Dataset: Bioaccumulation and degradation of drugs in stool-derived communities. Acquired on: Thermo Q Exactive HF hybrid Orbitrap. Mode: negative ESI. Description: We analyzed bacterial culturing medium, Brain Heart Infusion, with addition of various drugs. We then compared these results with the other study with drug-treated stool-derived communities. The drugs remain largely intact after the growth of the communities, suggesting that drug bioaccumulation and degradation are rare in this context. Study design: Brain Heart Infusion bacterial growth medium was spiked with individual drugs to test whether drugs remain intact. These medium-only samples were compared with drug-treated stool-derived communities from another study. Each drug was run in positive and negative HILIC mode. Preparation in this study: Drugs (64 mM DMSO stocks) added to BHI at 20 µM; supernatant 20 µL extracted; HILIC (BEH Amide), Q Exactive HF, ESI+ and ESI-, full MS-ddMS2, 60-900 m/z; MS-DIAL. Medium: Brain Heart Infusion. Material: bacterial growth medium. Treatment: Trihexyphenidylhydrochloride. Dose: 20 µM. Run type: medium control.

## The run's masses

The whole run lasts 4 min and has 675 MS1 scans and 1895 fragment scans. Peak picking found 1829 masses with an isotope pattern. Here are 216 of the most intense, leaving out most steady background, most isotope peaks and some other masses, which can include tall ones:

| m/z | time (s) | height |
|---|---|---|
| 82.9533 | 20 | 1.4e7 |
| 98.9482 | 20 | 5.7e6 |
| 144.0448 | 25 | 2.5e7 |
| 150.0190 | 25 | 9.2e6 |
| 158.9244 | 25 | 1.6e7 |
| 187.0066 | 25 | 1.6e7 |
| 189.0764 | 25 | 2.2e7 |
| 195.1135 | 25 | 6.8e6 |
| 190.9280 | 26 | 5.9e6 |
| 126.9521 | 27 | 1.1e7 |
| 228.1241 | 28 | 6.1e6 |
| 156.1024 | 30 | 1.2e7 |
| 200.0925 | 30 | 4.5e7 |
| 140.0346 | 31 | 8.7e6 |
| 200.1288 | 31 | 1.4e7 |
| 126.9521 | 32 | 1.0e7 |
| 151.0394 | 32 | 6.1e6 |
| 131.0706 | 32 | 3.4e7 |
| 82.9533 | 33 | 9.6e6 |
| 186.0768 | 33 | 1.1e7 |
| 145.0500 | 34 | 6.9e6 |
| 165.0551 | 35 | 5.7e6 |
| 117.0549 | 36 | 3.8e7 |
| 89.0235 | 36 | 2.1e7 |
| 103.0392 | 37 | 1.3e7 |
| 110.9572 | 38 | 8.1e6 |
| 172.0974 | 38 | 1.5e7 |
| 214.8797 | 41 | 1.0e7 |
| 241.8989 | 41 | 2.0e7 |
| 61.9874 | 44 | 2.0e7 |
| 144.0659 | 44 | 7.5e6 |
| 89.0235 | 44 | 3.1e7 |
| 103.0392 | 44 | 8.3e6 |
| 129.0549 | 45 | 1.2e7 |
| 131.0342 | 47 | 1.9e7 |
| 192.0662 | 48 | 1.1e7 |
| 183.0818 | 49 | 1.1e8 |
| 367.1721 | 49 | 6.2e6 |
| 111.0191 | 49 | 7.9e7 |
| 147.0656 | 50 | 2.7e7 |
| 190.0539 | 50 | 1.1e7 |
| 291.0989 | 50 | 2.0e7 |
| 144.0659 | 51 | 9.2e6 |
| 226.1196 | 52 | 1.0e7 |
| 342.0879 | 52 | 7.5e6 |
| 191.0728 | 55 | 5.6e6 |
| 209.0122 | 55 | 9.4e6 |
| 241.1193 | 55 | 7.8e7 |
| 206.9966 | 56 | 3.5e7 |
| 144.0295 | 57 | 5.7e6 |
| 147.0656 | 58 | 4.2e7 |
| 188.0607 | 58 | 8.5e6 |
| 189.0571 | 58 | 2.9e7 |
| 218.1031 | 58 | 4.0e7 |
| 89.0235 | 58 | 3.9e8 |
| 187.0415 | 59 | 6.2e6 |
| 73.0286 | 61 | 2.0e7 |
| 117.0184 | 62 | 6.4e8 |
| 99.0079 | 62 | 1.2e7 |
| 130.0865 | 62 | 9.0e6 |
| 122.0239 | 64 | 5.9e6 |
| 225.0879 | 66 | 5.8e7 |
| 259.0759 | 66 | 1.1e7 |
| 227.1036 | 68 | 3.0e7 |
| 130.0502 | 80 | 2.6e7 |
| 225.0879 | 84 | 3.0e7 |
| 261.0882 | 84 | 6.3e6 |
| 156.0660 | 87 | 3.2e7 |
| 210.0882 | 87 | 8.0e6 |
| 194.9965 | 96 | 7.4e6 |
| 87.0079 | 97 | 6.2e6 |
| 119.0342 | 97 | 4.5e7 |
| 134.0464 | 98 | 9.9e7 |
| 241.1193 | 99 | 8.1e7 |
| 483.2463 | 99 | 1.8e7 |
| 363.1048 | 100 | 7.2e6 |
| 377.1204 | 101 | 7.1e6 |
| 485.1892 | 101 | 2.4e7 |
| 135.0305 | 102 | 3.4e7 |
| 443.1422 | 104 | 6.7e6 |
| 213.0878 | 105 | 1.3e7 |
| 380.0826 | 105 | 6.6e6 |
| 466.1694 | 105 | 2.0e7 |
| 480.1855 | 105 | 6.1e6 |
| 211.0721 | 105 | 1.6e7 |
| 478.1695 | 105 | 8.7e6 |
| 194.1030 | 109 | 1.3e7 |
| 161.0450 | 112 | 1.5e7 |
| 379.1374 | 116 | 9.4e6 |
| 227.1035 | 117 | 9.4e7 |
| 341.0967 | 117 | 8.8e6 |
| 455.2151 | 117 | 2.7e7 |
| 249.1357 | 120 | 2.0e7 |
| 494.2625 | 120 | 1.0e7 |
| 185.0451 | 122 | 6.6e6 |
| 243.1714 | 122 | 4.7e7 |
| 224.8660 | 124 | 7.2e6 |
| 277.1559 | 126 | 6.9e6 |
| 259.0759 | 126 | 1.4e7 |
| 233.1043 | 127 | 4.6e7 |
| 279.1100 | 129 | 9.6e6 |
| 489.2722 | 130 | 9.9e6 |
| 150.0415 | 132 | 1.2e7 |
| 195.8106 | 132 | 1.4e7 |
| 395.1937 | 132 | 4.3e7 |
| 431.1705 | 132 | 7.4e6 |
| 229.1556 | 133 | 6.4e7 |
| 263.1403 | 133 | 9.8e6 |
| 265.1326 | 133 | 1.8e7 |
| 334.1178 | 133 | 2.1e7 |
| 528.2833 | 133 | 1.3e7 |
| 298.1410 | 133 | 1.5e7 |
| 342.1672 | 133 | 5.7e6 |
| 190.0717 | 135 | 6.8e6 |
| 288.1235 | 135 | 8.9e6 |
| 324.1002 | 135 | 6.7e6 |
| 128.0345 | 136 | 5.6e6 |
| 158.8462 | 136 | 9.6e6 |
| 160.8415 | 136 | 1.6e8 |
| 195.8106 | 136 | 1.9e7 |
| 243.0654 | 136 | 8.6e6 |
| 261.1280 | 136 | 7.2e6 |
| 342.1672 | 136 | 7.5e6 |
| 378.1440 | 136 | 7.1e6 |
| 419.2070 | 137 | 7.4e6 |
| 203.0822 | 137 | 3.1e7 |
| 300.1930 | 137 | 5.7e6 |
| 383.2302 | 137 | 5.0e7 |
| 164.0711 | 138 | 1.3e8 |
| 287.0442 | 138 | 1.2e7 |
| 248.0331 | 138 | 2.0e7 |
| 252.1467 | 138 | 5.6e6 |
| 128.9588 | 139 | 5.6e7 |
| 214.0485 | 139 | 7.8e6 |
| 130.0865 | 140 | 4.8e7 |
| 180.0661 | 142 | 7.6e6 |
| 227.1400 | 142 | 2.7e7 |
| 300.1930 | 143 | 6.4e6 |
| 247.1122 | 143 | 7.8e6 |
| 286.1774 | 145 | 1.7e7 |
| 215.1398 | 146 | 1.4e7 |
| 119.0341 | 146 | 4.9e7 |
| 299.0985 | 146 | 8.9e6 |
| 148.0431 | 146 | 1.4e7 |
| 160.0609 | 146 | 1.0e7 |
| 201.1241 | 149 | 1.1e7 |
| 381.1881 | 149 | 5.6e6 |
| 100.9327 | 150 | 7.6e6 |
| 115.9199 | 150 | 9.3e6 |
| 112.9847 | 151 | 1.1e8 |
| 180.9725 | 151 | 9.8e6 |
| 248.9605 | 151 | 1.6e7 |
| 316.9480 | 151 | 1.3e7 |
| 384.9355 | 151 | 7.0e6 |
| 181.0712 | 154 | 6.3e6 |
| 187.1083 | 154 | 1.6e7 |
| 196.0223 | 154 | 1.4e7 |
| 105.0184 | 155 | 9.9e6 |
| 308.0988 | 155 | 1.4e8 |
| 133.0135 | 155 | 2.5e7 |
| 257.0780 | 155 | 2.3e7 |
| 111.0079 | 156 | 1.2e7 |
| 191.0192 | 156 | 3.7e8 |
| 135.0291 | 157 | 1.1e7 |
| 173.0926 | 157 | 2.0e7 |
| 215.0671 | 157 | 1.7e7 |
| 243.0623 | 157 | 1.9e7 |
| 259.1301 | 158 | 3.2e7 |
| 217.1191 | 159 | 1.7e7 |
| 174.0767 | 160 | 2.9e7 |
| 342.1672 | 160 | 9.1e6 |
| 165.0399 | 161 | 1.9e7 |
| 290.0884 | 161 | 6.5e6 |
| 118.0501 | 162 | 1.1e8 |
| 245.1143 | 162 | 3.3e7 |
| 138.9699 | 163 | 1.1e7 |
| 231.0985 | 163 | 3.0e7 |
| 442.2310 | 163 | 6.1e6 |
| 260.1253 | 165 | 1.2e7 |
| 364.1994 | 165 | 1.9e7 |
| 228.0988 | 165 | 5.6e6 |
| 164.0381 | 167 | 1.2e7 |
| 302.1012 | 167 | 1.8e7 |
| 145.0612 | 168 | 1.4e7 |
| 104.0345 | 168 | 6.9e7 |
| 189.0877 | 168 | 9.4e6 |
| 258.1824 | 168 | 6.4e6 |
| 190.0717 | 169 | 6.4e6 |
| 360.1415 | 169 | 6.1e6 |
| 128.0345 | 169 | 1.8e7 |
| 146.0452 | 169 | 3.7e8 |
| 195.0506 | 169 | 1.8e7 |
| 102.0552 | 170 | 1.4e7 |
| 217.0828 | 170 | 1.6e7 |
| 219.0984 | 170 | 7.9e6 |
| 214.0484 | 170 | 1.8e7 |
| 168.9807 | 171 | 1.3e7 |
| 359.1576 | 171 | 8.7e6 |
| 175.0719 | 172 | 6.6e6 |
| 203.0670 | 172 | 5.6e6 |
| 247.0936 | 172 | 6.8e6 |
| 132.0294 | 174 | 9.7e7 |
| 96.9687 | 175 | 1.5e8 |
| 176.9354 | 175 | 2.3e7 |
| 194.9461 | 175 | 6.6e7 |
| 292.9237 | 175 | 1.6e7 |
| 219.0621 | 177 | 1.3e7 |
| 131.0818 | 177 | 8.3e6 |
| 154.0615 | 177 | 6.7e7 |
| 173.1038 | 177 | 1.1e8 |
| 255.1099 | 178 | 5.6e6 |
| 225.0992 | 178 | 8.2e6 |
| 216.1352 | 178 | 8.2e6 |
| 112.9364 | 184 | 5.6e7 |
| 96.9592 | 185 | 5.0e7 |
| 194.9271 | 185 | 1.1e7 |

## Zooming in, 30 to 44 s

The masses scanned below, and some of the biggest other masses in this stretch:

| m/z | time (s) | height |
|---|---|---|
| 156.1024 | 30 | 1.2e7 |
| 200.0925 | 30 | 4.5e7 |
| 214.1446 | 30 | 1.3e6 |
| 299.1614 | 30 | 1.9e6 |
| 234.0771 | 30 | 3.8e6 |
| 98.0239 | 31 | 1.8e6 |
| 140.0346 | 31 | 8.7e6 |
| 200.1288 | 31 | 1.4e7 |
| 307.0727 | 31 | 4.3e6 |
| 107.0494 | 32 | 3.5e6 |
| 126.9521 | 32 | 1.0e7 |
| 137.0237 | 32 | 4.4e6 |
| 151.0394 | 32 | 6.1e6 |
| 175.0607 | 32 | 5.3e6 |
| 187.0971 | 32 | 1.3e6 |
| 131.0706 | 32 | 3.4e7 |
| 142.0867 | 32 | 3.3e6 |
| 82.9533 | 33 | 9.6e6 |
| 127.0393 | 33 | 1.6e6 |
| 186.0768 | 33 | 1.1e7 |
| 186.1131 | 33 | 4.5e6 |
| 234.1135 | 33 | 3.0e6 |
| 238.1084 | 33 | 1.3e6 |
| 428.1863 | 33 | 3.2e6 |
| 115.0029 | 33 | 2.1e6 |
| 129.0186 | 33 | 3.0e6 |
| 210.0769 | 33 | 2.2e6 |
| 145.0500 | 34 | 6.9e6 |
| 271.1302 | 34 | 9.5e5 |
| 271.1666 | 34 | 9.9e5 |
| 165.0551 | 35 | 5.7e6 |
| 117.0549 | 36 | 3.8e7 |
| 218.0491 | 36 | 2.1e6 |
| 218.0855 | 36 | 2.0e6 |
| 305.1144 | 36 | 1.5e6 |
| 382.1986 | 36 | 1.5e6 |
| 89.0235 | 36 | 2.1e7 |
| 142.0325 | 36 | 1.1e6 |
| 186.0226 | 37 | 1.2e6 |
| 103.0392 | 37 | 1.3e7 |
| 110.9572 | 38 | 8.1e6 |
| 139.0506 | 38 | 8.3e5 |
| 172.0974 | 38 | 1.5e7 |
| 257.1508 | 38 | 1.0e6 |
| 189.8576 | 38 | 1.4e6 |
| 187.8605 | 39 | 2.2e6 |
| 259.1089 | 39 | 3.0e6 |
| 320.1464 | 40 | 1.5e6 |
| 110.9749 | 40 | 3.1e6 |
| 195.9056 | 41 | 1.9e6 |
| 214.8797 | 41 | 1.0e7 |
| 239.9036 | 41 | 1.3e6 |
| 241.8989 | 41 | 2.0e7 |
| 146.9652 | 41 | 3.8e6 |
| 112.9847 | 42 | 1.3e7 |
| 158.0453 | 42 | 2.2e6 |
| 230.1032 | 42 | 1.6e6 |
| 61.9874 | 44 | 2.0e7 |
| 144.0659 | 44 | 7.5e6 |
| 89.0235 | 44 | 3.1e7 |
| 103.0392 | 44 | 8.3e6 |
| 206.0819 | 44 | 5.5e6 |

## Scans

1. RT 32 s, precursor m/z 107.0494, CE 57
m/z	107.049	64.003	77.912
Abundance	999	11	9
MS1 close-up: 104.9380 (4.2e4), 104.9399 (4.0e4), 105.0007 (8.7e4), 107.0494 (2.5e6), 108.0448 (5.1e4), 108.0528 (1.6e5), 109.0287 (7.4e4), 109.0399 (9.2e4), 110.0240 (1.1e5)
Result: Ion formula C7H7O-; adduct and structure open. May be an in-source fragment.

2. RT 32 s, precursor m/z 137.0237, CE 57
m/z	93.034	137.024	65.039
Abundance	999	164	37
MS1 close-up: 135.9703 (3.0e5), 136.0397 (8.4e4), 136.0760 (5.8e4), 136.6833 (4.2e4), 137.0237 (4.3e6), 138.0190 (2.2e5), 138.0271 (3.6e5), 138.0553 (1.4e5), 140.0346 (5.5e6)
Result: Tentatively Salicylic acid, O=C(O)c1ccccc1O (C7H6O3, [M-H]-).
Annotated peaks:
93.034: C6H5O- (loss of CO2)
137.024: C7H5O3- precursor
Candidates for C7H6O3 [M-H]-, with the chance of each:
Salicylic acid, O=C(O)c1ccccc1O, p=0.54
4-Hydroxybenzoic acid, O=C(O)c1ccc(O)cc1, p=0.13
5-oxocyclohexa-1,3-diene-1-carboxylic acid, O=C1C=CC=C(C(=O)O)C1, p=0.04
not listed, p=0.29

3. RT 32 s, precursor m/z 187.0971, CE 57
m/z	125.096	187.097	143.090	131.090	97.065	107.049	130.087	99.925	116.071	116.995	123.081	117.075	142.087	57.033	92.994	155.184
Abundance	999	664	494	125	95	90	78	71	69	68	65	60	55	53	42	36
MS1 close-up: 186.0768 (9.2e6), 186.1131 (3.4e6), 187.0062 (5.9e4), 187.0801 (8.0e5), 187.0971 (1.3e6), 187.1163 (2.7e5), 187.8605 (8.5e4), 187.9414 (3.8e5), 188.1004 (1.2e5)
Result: Likely Azelaic acid, O=C(O)CCCCCCCC(=O)O (C9H16O4, [M-H]-). Class: Fatty Acyls.
Annotated peaks:
57.033: C3H5O- (loss of C6H10O3)
97.065: C6H9O- (loss of C3H6O3)
107.049: C7H7O-
123.081: C8H11O- (loss of CH2O2 + H2O)
125.096: C8H13O- (loss of CH2O3)
187.097: C9H15O4- precursor
Candidates for C9H16O4 [M-H]-, with the chance of each:
Azelaic acid, O=C(O)CCCCCCCC(=O)O, p=0.72
3,4-dimethylheptanedioic acid, CC(CCC(=O)O)C(C)CC(=O)O, p=0.08
3-ethylheptanedioic acid, CCC(CCCC(=O)O)CC(=O)O, p=0.07
not listed, p=0.13

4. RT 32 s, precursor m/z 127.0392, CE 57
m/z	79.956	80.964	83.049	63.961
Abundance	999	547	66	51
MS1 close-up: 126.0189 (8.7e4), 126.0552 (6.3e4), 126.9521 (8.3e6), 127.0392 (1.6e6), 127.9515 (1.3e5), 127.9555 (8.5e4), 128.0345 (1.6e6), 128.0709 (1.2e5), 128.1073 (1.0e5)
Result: Likely inorganic or metal-containing ion. The spectrum may be mixed.

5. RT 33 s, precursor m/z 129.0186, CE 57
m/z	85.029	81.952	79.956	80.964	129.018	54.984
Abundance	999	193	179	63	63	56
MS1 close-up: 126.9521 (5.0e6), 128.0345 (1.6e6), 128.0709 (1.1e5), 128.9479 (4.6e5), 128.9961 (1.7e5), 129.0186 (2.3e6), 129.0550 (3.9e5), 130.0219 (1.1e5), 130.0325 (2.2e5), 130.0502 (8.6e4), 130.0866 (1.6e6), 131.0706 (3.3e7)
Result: C5H5O4-; most likely C5H6O4 as [M-H]-. No structure assigned.
Annotated peaks:
85.029: C4H5O2- (loss of CO2)
129.018: C5H5O4- precursor
Candidates for C5H6O4 [M-H]-, with the chance of each:
Citraconic acid, CC(=CC(=O)O)C(=O)O, p=0.11
Itaconic acid, C=C(CC(=O)O)C(=O)O, p=0.07
2-(4-oxooxetan-2-yl)acetic acid, O=C(O)CC1CC(=O)O1, p=0.05
3-acetyloxirane-2-carboxylic acid, CC(=O)C1OC1C(=O)O, p=0.03
not listed, p=0.74

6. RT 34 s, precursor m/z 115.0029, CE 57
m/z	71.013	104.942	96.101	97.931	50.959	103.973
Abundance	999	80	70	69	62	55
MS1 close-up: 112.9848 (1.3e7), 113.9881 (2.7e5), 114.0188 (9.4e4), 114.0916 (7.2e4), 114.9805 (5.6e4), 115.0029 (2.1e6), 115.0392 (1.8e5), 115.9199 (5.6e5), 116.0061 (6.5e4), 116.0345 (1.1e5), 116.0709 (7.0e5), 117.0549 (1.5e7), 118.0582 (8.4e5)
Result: Ion formula C4H3O4-; adduct and structure open.
Annotated peaks:
71.013: C3H3O2- (loss of CO2)

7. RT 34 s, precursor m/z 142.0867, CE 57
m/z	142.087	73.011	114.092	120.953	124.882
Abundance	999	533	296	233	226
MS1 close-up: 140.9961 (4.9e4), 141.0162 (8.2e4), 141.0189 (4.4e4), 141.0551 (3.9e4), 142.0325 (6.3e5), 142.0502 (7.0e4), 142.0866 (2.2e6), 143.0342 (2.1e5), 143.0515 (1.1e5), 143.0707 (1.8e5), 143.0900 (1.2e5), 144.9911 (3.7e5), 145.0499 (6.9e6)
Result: Tentative composition C7H12NO2-. May be an in-source fragment.

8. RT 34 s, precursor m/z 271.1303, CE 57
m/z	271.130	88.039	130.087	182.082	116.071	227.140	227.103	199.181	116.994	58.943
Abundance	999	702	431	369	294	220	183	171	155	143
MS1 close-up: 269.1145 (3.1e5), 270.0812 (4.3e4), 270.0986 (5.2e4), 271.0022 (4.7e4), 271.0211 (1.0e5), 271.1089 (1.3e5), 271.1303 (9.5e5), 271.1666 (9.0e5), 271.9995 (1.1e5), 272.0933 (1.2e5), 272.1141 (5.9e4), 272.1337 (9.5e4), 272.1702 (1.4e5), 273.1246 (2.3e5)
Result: Tentative composition C12H19N2O5-. The spectrum may be mixed.
Annotated peaks:
88.039: C3H6NO2- (loss of C9H13NO3)
116.071: C5H10NO2- (loss of C7H9NO3)
116.994: C2HN2O4- (loss of C10H18O)
130.087: C6H12NO2- (loss of C6H7NO3)
182.082: C9H12NO3- (loss of C3H7NO2)
227.103: C10H15N2O4- (loss of C2H4O)
227.140: C11H19N2O3- (loss of CO2)
271.130: C12H19N2O5- precursor

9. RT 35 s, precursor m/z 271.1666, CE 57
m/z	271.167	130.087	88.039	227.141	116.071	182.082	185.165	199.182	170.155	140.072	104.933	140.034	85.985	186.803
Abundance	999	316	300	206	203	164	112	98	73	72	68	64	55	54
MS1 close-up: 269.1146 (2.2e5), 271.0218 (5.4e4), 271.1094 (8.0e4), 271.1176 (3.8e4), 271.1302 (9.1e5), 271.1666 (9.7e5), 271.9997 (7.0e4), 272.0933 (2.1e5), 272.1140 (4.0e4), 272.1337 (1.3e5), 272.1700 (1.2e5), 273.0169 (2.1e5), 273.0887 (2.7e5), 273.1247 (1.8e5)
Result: Tentative composition C13H23N2O4-. The spectrum may be mixed.
Annotated peaks:
88.039: C3H6NO2- (loss of C10H17NO2)
116.071: C5H10NO2- (loss of C8H13NO2)
130.087: C6H12NO2- (loss of C7H11NO2)
140.034: C6H6NO3- (loss of C7H17NO)
140.072: C7H10NO2- (loss of C6H13NO2)
170.155: C10H20NO- (loss of C3H3NO3)
182.082: C9H12NO3- (loss of C4H11NO)
185.165: C10H21N2O- (loss of C3H2O3)
199.182: C11H23N2O- (loss of C2O3)
227.141: C11H19N2O3- (loss of C2H4O)
271.167: C13H23N2O4- precursor
Candidates for C13H24N2O4 [M-H]-, with the chance of each:
CC(=O)NC(C(=O)NC(CC(C)C)C(=O)O)C(C)C, p=0.07
CC(=O)NC(CC(C)C)C(=O)NC(C(=O)O)C(C)C, p=0.05
not listed, p=0.88

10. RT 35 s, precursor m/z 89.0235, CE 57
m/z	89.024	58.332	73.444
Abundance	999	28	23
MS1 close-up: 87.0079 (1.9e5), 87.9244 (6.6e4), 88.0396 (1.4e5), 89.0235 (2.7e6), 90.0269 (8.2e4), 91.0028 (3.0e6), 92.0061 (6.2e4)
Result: Tentative composition C3H5O3-. May be an in-source fragment.

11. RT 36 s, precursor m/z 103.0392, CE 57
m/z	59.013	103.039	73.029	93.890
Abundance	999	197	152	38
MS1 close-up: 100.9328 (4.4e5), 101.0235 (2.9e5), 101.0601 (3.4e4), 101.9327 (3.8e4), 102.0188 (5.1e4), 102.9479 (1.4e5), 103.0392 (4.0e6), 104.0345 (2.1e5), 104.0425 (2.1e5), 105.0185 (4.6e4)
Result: Tentative composition C4H7O3-.
Annotated peaks:
59.013: C2H3O2- (loss of C2H4O)
73.029: C3H5O2- (loss of CH2O)
103.039: C4H7O3- precursor

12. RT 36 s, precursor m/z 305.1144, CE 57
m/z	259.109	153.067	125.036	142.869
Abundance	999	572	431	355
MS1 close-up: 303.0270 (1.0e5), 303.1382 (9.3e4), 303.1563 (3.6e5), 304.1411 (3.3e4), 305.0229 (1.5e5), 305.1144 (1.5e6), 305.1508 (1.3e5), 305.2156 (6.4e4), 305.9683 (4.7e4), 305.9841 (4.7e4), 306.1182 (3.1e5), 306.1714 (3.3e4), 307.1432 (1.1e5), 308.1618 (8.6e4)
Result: Ion formula C15H17N2O5-; adduct and structure open.
Annotated peaks:
125.036: C5H5N2O2- (loss of C10H12O3)
153.067: C7H9N2O2- (loss of C8H8O3)
259.109: C14H15N2O3- (loss of CH2O2)

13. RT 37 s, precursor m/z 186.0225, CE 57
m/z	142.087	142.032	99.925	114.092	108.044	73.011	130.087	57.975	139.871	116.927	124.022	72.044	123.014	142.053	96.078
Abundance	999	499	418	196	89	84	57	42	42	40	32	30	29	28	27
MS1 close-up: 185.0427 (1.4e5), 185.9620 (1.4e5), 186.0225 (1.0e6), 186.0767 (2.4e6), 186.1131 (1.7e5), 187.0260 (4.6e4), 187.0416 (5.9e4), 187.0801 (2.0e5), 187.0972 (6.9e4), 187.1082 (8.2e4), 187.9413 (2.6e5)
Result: Tentative composition C7H8NO3S-. Some main peaks are unassigned, so the spectrum may be mixed. The spectrum may be mixed.

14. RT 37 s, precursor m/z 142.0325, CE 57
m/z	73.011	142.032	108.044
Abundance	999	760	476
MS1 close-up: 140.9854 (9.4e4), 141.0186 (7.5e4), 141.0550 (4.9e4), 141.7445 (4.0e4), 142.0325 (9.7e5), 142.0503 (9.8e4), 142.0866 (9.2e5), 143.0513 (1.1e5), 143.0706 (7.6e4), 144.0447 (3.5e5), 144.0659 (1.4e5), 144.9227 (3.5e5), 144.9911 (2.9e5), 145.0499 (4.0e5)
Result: Tentative composition C6H8NOS-. The spectrum may be mixed.
Annotated peaks:
73.011: C3H5S- (loss of C3H3NO)
108.044: C6H6NO- (loss of H2S)
142.032: C6H8NOS- precursor

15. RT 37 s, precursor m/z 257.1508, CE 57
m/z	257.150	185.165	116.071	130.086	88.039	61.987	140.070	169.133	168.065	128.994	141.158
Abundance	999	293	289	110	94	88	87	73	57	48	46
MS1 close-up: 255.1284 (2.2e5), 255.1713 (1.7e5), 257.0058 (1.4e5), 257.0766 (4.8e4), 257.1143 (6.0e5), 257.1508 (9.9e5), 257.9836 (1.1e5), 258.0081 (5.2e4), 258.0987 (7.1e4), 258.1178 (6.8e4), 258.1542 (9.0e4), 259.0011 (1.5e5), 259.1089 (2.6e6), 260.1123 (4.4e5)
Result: Ion formula C12H21N2O4-; adduct and structure open.
Annotated peaks:
88.039: C3H6NO2- (loss of C9H15NO2)
116.071: C5H10NO2- (loss of C7H11NO2)
128.994: C3HN2O4- (loss of C9H20)
130.086: C6H12NO2- (loss of C6H9NO2)
140.070: C7H10NO2- (loss of C5H11NO2)
168.065: C8H10NO3- (loss of C4H11NO)
169.133: C9H17N2O- (loss of C3H4O3)
185.165: C10H21N2O- (loss of C2O3)
257.150: C12H21N2O4- precursor

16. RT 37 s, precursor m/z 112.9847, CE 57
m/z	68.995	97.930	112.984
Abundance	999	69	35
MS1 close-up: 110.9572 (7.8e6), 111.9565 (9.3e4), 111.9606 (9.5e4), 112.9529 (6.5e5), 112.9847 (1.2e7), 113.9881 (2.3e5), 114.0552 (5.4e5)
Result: Likely Trifluoroacetic acid, O=C(O)C(F)(F)F (C2HF3O2, [M-H]-).
Annotated peaks:
68.995: CF3- (loss of CO2)
112.984: C2F3O2- precursor
Candidates for C2HF3O2 [M-H]-, with the chance of each:
Trifluoroacetic acid, O=C(O)C(F)(F)F, p=0.82
not listed, p=0.18

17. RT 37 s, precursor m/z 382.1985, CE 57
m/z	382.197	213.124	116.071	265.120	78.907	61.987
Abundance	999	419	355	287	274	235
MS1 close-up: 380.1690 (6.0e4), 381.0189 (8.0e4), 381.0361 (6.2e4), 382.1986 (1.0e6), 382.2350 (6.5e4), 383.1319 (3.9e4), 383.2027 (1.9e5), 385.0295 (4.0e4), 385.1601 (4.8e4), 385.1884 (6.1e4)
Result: Ion formula C18H28N3O6-; adduct and structure open. A better scan would help confirm this.
Annotated peaks:
116.071: C5H10NO2-
213.124: C10H17N2O3- (loss of C8H11NO3)
382.197: C18H28N3O6- precursor

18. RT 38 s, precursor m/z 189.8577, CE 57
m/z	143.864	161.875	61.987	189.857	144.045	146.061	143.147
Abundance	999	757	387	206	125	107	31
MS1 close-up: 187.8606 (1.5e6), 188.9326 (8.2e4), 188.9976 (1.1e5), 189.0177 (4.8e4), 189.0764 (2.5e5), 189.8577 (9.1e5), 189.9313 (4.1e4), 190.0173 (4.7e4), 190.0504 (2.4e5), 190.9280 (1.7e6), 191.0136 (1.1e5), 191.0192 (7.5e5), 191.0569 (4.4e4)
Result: Likely inorganic or metal-containing ion. A better scan would help confirm this.

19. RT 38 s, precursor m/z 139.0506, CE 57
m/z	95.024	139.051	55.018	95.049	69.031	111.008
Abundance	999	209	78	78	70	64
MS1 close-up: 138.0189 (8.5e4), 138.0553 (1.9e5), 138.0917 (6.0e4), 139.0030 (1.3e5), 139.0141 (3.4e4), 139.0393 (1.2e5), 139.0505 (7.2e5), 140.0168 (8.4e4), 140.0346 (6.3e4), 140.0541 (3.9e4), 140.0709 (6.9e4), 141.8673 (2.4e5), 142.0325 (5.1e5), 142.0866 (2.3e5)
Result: C6H7N2O2-; most likely C6H8N2O2 as [M-H]-. No structure assigned. A better scan would help confirm this.
Annotated peaks:
55.018: C3H3O- (loss of C3H4N2O)
95.024: C4H3N2O- (loss of C2H4O)
139.051: C6H7N2O2- precursor

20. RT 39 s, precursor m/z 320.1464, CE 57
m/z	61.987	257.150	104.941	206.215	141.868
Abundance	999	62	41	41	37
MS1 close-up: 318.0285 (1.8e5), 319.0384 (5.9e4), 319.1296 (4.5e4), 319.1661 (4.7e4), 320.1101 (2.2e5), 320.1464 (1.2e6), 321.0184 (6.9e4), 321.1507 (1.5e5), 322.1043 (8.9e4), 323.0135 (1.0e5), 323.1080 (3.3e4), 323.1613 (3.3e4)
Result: Tentative composition C12H22N3O7-.

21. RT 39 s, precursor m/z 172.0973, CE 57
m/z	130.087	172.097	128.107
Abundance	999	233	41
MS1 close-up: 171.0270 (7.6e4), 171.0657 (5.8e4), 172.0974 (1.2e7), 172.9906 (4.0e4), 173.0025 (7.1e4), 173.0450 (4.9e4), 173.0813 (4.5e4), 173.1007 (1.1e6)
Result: Tentatively N-acetyl-l-leucine, CC(=O)NC(CC(C)C)C(=O)O or a related isomer (C8H15NO3, [M-H]-).
Annotated peaks:
128.107: C7H14NO- (loss of CO2)
130.087: C6H12NO2- (loss of C2H2O)
172.097: C8H14NO3- precursor

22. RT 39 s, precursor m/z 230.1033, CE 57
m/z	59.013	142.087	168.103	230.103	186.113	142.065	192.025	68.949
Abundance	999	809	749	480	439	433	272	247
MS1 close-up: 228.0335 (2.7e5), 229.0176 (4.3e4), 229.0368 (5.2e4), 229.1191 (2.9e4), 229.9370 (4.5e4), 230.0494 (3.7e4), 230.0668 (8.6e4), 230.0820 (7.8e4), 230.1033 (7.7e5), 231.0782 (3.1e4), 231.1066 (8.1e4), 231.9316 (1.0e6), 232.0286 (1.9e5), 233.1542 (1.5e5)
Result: C10H16NO5-; most likely C10H17NO5 as [M-H]-. No structure assigned.
Annotated peaks:
59.013: C2H3O2- (loss of C8H13NO3)
142.087: C7H12NO2- (loss of C3H4O3)
168.103: C9H14NO2- (loss of CH2O3)
186.113: C9H16NO3- (loss of CO2)
230.103: C10H16NO5- precursor

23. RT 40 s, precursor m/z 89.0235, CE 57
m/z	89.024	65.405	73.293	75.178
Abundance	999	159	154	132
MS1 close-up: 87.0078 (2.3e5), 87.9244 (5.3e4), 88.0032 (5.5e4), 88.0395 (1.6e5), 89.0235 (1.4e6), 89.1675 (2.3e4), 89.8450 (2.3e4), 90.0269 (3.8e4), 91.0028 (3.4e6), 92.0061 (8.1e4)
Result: Ion formula C3H5O3-; adduct and structure open. A better scan would help confirm this.

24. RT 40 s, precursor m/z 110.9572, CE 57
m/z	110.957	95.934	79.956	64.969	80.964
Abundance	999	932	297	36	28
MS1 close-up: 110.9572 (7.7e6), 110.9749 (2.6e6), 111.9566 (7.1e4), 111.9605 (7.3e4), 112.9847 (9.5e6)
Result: Tentatively (sulfanylsulfonyl)methane, CS(=O)(=O)S (CH4O2S2, [M-H]-). Class: Sulfonyls.
Candidates for CH4O2S2 [M-H]-, with the chance of each:
(sulfanylsulfonyl)methane, CS(=O)(=O)S, p=0.53
sulfinosulfanylmethane, CSS(=O)O, p=0.14
not listed, p=0.33

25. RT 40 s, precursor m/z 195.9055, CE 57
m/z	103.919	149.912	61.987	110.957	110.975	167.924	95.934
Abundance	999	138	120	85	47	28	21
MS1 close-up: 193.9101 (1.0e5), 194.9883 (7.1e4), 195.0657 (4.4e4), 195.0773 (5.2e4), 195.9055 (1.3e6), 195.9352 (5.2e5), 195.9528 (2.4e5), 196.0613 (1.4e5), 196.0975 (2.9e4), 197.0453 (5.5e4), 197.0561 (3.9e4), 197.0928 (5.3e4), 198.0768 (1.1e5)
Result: Likely inorganic or metal-containing ion.

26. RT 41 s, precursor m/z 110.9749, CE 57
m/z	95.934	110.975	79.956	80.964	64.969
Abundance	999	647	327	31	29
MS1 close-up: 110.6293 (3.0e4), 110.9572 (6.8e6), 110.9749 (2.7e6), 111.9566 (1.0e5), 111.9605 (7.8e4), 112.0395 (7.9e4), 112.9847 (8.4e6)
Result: Likely inorganic or metal-containing ion. The spectrum may be mixed.

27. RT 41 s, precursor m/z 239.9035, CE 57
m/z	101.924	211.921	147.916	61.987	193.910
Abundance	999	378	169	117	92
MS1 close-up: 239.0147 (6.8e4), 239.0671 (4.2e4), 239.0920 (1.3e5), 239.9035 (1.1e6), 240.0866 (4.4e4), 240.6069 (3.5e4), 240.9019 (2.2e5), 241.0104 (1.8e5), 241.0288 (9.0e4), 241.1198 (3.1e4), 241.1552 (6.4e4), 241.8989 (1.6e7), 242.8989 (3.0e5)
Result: Likely inorganic or metal-containing ion.

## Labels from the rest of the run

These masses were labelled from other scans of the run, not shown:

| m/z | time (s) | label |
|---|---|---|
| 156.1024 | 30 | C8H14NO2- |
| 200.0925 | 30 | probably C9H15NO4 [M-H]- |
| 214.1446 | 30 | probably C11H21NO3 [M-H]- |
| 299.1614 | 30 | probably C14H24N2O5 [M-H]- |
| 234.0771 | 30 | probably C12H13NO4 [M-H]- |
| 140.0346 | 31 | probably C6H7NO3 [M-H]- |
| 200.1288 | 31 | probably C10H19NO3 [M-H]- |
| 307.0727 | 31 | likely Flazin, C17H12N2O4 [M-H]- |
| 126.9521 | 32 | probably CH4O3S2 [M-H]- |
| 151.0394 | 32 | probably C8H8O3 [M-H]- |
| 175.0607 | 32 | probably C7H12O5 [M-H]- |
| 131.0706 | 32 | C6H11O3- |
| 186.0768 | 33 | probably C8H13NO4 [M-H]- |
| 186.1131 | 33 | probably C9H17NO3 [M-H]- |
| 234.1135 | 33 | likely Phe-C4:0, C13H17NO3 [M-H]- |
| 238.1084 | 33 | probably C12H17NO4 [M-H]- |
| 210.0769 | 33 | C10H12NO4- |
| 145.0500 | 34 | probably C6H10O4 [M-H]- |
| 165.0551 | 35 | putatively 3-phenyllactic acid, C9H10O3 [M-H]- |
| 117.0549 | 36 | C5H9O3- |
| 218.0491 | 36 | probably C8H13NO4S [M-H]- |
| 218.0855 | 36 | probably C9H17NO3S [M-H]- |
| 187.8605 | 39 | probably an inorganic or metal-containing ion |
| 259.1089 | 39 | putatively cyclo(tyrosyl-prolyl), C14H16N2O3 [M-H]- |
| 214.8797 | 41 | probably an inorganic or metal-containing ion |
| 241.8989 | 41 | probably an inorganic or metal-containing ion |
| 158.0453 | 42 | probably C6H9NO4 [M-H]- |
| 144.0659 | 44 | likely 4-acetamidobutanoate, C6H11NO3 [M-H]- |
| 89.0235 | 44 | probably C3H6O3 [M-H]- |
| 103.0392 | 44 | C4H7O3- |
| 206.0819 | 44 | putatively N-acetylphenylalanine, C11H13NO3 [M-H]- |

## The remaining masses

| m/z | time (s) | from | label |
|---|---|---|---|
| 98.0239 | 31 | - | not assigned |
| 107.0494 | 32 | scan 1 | probably C7H7O- |
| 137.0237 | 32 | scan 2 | tentatively Salicylic acid, C7H6O3 [M-H]- |
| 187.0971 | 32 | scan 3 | likely Azelaic acid, C9H16O4 [M-H]- |
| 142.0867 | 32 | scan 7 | tentatively C7H12NO2- |
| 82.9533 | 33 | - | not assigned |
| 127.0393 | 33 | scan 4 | probably an inorganic or metal-containing ion |
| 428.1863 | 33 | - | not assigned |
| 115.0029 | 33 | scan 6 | C4H3O4- |
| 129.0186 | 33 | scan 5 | probably C5H6O4 [M-H]- |
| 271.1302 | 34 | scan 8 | tentatively C12H19N2O5- (the spectrum may be mixed) |
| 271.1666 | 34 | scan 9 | tentatively C13H23N2O4- (the spectrum may be mixed) |
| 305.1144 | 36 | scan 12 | C15H17N2O5- |
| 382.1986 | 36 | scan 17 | probably C18H28N3O6- |
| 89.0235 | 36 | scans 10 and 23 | tentatively C3H5O3- |
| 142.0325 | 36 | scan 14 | tentatively C6H8NOS- (the spectrum may be mixed) |
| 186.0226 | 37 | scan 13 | tentatively C7H8NO3S- (the spectrum may be mixed) |
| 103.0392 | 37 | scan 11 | tentatively C4H7O3- |
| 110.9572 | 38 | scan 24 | tentatively (sulfanylsulfonyl)methane, CH4O2S2 [M-H]- |
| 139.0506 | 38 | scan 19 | probably C6H8N2O2 [M-H]- |
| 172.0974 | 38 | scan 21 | tentatively N-acetyl-l-leucine or an isomer, C8H15NO3 [M-H]- |
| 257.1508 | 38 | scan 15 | C12H21N2O4- |
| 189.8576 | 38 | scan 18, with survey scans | probably an isotope peak of 187.8605 |
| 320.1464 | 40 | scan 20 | tentatively C12H22N3O7- |
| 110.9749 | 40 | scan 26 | probably an inorganic or metal-containing ion |
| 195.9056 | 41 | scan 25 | probably an inorganic or metal-containing ion |
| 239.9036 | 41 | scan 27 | probably an inorganic or metal-containing ion |
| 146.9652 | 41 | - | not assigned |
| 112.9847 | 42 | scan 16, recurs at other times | likely Trifluoroacetic acid, C2HF3O2 [M-H]-, usually a lab contaminant (perhaps background, or a peak's tail) |
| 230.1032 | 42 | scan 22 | probably C10H17NO5 [M-H]- |
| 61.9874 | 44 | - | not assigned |